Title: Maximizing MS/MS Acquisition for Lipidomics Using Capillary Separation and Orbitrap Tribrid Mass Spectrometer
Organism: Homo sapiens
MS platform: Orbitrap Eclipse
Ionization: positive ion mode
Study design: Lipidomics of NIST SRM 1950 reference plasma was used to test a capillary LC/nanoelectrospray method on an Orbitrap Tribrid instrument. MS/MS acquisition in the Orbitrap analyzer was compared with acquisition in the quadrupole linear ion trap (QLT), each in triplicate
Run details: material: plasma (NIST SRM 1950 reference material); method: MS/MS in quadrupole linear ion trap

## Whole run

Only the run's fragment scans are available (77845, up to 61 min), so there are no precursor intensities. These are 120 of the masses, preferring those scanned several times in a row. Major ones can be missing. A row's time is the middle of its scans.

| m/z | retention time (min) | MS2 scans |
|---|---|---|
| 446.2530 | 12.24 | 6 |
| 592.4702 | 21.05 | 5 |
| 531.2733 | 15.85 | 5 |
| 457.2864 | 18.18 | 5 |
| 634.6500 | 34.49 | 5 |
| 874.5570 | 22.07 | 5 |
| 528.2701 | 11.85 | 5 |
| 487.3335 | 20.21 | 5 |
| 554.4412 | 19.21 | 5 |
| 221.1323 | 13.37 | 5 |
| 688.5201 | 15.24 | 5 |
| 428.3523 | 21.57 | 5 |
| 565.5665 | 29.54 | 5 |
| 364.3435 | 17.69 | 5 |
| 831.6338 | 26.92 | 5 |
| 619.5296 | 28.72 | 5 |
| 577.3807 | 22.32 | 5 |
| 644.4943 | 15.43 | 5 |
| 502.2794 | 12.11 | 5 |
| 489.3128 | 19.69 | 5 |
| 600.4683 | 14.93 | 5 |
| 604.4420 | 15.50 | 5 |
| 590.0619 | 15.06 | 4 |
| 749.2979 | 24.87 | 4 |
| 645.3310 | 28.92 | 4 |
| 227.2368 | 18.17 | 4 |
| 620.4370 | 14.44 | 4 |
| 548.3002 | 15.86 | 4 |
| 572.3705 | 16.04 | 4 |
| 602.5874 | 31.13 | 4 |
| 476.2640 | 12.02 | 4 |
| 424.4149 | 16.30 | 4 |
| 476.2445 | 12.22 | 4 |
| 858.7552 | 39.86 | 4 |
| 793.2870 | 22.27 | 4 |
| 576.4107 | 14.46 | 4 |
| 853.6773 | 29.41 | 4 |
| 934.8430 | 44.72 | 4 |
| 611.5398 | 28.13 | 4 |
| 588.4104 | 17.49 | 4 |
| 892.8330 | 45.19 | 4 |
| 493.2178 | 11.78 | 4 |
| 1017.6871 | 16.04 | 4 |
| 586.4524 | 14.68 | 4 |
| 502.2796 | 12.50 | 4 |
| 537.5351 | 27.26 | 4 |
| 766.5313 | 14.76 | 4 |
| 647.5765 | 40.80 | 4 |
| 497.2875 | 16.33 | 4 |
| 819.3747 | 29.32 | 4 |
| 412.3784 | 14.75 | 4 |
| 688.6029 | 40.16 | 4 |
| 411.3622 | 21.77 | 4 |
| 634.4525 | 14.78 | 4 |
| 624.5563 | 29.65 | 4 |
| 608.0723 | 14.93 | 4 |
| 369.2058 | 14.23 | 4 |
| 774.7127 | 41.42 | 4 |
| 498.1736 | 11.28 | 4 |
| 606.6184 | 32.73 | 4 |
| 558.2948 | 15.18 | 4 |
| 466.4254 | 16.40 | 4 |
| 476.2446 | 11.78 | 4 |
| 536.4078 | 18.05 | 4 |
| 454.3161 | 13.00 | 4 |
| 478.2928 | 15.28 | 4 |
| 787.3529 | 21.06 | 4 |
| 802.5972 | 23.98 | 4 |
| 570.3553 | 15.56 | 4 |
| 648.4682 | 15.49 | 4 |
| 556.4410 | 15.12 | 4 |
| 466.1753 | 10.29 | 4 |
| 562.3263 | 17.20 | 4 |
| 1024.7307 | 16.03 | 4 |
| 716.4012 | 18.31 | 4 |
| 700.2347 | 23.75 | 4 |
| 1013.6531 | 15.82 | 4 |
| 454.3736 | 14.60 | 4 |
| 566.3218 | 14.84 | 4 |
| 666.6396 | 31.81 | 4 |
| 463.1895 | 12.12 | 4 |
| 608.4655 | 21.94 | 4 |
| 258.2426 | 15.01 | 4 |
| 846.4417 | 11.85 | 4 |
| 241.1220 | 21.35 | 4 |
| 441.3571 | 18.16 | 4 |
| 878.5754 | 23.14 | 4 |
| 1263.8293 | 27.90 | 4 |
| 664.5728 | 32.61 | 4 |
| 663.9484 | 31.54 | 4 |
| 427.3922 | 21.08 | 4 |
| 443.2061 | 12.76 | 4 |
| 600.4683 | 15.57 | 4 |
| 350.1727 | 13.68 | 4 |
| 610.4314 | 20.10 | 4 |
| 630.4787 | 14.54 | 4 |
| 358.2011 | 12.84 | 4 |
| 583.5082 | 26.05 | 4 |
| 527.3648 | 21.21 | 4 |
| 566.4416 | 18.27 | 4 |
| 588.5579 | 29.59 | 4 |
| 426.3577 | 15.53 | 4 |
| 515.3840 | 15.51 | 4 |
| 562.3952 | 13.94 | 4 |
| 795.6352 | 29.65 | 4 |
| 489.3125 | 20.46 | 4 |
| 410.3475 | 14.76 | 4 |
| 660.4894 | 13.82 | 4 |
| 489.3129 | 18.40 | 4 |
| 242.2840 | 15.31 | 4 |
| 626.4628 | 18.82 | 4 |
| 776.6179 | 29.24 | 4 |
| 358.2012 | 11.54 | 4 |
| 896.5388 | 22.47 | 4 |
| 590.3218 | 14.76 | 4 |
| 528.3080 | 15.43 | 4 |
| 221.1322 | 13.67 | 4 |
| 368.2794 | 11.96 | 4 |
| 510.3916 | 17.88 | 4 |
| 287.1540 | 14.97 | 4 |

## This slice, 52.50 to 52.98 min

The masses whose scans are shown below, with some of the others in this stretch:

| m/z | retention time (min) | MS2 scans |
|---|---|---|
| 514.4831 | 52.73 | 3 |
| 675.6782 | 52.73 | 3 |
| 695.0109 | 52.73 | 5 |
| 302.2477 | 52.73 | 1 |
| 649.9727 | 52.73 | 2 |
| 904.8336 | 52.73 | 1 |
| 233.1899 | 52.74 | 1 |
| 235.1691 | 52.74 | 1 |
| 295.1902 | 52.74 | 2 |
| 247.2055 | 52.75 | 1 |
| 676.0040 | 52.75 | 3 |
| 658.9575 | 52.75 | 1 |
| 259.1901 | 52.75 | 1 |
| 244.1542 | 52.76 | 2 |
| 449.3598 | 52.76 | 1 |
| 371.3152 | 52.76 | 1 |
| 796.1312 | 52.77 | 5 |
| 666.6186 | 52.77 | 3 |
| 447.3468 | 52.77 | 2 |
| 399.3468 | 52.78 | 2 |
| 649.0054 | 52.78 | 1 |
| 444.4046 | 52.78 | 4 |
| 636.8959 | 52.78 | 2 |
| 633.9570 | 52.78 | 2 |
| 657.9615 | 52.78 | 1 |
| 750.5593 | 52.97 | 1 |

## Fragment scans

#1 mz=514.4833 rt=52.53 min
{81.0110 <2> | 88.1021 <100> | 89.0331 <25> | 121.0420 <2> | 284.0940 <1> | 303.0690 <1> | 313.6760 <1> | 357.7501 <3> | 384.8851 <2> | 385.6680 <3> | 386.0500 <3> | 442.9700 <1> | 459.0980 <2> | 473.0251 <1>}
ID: Ion formula probably C31H64NO4+. This scan alone may not settle the call. Much of the strong signal is not assigned to this ion.

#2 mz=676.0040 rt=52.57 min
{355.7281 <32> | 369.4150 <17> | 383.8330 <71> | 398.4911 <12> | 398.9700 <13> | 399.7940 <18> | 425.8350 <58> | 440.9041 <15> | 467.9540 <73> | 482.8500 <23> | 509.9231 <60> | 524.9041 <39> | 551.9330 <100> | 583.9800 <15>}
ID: Likely inorganic or metal-containing ion. Confidence 0.65.

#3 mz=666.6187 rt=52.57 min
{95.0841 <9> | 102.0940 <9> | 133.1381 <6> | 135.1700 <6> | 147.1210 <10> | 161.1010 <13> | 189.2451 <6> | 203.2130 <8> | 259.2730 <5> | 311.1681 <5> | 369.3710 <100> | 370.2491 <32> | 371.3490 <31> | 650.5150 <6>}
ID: Ion formula probably C45H80NO2+. Confidence 0.57.
Structure candidates for C45H76O2 [M+NH4]+, most likely first:
  CCCCCCCCCC=CCCCCCC(=O)OC1CCC2(C)C(=CCC3C2CCC2(C)C(C(C)C=CC(C)C(C)C)CCC32)C1 0.19
  other 0.81

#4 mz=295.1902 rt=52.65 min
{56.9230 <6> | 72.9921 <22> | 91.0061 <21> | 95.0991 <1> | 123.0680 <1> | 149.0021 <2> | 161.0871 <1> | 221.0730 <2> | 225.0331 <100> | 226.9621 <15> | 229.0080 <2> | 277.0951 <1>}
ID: Ion formula probably C17H27O4+. Another ion of the same compound would help confirm this. Much of the strong signal is not assigned to this ion.

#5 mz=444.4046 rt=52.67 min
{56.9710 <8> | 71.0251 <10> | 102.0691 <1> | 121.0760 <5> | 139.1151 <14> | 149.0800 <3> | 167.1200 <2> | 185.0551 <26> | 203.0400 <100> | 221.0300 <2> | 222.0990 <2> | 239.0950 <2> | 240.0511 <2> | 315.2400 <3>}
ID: Composition C26H54NO4+; not identified further. This scan alone may not settle the call. Much of the strong signal is not assigned to this ion.

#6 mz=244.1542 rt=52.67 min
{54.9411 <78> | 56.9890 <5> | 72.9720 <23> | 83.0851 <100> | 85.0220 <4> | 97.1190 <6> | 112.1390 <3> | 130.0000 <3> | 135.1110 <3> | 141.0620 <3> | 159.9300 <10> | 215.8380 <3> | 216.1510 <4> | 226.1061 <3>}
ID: Ion formula probably C12H22NO4+.

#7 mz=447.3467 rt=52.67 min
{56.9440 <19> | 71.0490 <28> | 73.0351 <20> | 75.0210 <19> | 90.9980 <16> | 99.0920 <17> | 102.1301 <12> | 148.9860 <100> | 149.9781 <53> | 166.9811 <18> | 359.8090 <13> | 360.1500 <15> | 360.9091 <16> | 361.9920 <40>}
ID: Ion formula probably C28H47O4+. Much of the strong signal is not assigned to this ion.

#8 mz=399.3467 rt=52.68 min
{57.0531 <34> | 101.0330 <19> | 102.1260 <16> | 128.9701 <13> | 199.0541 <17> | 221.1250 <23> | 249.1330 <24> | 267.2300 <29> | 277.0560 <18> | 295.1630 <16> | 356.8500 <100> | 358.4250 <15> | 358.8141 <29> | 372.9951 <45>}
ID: Ion formula probably C24H47O4+. Much of the strong signal is not assigned to this ion.

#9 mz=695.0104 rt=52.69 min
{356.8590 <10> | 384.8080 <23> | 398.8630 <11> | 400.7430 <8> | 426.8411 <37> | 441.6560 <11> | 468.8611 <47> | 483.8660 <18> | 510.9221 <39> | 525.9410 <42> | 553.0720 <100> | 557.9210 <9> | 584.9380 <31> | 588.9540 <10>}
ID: Likely inorganic or metal-containing ion. Confidence 0.65.

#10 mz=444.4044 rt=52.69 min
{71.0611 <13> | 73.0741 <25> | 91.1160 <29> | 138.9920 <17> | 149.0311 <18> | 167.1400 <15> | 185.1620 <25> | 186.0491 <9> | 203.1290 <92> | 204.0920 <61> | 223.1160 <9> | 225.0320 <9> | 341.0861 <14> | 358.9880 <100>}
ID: Ion formula probably C26H54NO4+. Much of the strong signal is not assigned to this ion.

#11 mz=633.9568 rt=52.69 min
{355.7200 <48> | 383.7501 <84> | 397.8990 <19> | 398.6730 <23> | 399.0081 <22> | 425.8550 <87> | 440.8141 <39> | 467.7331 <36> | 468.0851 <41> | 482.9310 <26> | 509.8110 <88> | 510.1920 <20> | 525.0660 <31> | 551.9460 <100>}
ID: Likely inorganic or metal-containing ion. Confidence 0.65.

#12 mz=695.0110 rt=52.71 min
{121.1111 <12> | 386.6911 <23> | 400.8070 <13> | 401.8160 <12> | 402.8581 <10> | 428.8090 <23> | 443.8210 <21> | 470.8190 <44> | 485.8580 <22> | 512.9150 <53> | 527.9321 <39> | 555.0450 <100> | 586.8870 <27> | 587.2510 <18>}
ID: Likely inorganic or metal-containing ion. Confidence 0.65.

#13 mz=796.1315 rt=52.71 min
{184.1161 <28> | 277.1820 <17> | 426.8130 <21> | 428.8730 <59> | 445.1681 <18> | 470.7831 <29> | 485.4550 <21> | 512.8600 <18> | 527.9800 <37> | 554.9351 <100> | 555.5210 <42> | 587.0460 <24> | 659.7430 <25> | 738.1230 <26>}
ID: No formula scored well. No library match.

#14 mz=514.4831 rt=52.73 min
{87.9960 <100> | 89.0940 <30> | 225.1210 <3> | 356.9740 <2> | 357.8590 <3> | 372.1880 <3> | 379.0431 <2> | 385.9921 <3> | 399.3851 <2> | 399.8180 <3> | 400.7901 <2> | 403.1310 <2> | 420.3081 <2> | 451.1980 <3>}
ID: Ion formula probably C31H64NO4+. This scan alone may not settle the call. Much of the strong signal is not assigned to this ion.

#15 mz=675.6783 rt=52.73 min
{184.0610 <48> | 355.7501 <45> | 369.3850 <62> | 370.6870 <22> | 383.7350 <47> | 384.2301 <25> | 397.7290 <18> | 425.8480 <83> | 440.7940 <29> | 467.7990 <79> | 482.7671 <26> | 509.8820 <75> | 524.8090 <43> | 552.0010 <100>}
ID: Likely inorganic or metal-containing ion. Confidence 0.65.

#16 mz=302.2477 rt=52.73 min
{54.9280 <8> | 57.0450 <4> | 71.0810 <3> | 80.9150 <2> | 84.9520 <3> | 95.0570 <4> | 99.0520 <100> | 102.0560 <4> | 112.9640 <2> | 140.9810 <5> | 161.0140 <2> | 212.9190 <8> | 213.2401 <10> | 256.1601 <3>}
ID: Ion formula probably C20H32NO+. Much of the strong signal is not assigned to this ion.

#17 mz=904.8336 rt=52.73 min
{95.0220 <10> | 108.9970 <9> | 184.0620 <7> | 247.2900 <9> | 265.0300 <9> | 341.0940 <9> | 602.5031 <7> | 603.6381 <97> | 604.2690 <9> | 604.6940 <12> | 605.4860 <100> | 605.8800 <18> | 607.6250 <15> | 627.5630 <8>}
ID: Ion formula probably C57H110NO6+.

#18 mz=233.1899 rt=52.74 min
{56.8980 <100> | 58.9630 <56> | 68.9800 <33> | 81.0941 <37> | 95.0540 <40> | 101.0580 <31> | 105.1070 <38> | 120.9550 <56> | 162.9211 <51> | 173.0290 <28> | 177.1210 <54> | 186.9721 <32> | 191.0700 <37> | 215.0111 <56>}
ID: Ion formula probably C16H25O+. Much of the strong signal is not assigned to this ion.

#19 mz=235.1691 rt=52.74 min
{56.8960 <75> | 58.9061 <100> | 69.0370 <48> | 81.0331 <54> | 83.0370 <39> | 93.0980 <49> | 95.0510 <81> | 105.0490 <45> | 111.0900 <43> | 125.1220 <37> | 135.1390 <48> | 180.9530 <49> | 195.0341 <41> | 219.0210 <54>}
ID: Ion formula probably C15H23O2+. Much of the strong signal is not assigned to this ion.

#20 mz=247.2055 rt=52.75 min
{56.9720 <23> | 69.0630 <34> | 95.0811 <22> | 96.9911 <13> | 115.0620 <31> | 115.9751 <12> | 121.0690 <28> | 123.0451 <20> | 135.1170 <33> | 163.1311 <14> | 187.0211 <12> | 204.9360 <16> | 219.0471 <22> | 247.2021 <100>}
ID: No formula scored well. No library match.

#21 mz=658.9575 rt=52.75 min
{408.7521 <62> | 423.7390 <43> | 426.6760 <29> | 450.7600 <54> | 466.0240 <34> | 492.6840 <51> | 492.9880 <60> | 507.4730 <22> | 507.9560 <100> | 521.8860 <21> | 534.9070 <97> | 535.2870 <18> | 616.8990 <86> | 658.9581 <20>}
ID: Likely inorganic or metal-containing ion. Confidence 0.65.

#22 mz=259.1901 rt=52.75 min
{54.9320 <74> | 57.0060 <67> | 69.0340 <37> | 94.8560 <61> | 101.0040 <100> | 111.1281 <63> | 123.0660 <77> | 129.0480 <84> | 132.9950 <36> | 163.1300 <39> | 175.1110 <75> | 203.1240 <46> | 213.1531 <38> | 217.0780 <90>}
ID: Ion formula probably C14H27O4+. This scan alone may not settle the call. Much of the strong signal is not assigned to this ion.

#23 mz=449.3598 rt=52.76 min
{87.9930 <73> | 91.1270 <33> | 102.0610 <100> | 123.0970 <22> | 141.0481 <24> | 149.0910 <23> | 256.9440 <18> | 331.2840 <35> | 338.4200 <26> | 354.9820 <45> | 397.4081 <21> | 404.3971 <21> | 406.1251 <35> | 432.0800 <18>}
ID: Ion formula probably C26H50NaO4+. Another ion of the same compound would help confirm this. Much of the strong signal is not assigned to this ion.

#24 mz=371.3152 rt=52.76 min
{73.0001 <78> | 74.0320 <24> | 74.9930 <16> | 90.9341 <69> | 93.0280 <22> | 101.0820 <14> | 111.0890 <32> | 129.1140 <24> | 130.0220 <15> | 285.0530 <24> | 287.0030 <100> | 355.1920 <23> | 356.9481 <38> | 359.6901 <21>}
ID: No formula scored well. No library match.

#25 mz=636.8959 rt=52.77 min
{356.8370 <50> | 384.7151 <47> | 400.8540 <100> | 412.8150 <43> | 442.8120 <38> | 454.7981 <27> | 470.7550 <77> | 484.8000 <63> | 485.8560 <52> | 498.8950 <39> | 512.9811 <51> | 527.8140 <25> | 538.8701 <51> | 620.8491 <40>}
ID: Likely inorganic or metal-containing ion. Confidence 0.65.

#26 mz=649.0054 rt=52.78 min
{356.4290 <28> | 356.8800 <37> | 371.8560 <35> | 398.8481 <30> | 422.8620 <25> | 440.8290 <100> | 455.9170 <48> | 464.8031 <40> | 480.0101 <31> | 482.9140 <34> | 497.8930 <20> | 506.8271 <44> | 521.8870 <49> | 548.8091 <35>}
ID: Likely inorganic or metal-containing ion. Confidence 0.65.

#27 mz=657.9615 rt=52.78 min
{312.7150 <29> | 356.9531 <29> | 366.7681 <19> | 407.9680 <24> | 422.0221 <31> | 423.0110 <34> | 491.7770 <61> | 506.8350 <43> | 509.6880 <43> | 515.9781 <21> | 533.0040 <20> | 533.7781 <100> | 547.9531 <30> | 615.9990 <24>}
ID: Likely inorganic or metal-containing ion. Confidence 0.65.

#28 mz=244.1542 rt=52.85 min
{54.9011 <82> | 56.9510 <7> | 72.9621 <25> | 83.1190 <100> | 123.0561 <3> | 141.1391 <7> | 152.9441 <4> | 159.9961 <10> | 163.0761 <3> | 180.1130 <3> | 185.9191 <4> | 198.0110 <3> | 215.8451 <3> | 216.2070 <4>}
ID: Ion formula probably C12H22NO4+. Much of the strong signal is not assigned to this ion.

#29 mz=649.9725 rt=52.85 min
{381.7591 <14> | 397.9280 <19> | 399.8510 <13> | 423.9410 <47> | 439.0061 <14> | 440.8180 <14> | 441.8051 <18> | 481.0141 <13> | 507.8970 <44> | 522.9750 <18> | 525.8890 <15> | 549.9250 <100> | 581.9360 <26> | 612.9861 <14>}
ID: Likely inorganic or metal-containing ion. Confidence 0.65.

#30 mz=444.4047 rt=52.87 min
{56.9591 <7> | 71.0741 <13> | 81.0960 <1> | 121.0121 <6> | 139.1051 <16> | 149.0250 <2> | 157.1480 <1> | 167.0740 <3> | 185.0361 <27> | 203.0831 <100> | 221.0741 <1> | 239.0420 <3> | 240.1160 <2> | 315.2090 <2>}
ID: Ion formula probably C26H54NO4+. Another ion of the same compound would help confirm this. Much of the strong signal is not assigned to this ion.

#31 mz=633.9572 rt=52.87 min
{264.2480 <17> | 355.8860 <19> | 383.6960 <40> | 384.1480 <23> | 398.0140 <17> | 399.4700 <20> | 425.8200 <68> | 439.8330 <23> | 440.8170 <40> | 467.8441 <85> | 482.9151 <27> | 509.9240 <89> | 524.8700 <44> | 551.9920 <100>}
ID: Likely inorganic or metal-containing ion. Confidence 0.65.

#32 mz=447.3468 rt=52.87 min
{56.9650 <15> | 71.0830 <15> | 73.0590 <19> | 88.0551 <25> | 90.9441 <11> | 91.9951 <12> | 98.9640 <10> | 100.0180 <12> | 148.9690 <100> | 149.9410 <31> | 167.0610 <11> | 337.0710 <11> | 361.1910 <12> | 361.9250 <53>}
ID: Ion formula probably C28H47O4+. Much of the strong signal is not assigned to this ion.

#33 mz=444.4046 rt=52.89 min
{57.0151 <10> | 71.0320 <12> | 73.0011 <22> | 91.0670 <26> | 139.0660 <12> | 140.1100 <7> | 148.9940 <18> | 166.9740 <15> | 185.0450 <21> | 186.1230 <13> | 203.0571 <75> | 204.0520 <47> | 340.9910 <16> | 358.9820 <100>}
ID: Ion formula probably C26H54NO4+. Much of the strong signal is not assigned to this ion.

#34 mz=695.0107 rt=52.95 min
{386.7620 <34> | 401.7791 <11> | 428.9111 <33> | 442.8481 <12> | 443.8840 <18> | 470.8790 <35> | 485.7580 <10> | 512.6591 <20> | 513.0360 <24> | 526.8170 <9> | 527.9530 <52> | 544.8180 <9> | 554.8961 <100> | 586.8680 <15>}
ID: Likely inorganic or metal-containing ion. Confidence 0.65.

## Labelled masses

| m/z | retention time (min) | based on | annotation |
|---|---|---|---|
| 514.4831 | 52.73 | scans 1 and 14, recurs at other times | tentatively C31H64NO4+ (the spectrum may be mixed) (perhaps background, or a peak's tail) |
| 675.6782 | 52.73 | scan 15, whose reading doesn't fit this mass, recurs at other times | unassigned (perhaps background, or a peak's tail) |
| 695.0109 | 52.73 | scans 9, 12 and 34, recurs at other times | probably an inorganic or metal-containing ion (perhaps background, or a peak's tail) |
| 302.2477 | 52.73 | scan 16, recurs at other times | tentatively C20H32NO+ (the spectrum may be mixed) (perhaps background, or a peak's tail) |
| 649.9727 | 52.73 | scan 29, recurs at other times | probably an inorganic or metal-containing ion (perhaps background, or a peak's tail) |
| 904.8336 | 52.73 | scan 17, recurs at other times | tentatively C57H110NO6+ (perhaps background, or a peak's tail) |
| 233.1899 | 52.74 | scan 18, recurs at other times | tentatively C16H25O+ (the spectrum may be mixed) (perhaps background, or a peak's tail) |
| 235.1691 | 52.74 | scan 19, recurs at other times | tentatively C15H23O2+ (the spectrum may be mixed) (perhaps background, or a peak's tail) |
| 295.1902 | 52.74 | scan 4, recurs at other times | tentatively C17H27O4+ (the spectrum may be mixed) (perhaps background, or a peak's tail) |
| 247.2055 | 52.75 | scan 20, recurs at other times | unassigned (perhaps background, or a peak's tail) |
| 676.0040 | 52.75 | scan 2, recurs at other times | probably an inorganic or metal-containing ion (perhaps background, or a peak's tail) |
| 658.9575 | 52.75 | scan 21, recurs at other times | probably an inorganic or metal-containing ion (perhaps background, or a peak's tail) |
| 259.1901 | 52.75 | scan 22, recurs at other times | tentatively C14H27O4+ (the spectrum may be mixed) (perhaps background, or a peak's tail) |
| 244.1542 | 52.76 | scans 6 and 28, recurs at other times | tentatively C12H22NO4+ (perhaps background, or a peak's tail) |
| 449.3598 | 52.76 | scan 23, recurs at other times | tentatively C26H50NaO4+ (the spectrum may be mixed) (perhaps background, or a peak's tail) |
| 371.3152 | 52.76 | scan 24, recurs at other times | unassigned (perhaps background, or a peak's tail) |
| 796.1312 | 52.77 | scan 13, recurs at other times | unassigned (perhaps background, or a peak's tail) |
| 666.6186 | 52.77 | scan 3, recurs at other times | tentatively C45H80NO2+ (perhaps background, or a peak's tail) |
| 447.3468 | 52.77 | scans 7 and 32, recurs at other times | tentatively C28H47O4+ (the spectrum may be mixed) (perhaps background, or a peak's tail) |
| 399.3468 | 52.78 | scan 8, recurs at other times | tentatively C24H47O4+ (the spectrum may be mixed) (perhaps background, or a peak's tail) |
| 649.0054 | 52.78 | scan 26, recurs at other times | probably an inorganic or metal-containing ion (perhaps background, or a peak's tail) |
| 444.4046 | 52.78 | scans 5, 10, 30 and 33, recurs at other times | probably C26H54NO4+ (the spectrum may be mixed) (perhaps background, or a peak's tail) |
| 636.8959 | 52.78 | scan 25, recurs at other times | probably an inorganic or metal-containing ion (perhaps background, or a peak's tail) |
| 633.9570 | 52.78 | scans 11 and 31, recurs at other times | probably an inorganic or metal-containing ion (perhaps background, or a peak's tail) |
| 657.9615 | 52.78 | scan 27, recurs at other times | probably an inorganic or metal-containing ion (perhaps background, or a peak's tail) |
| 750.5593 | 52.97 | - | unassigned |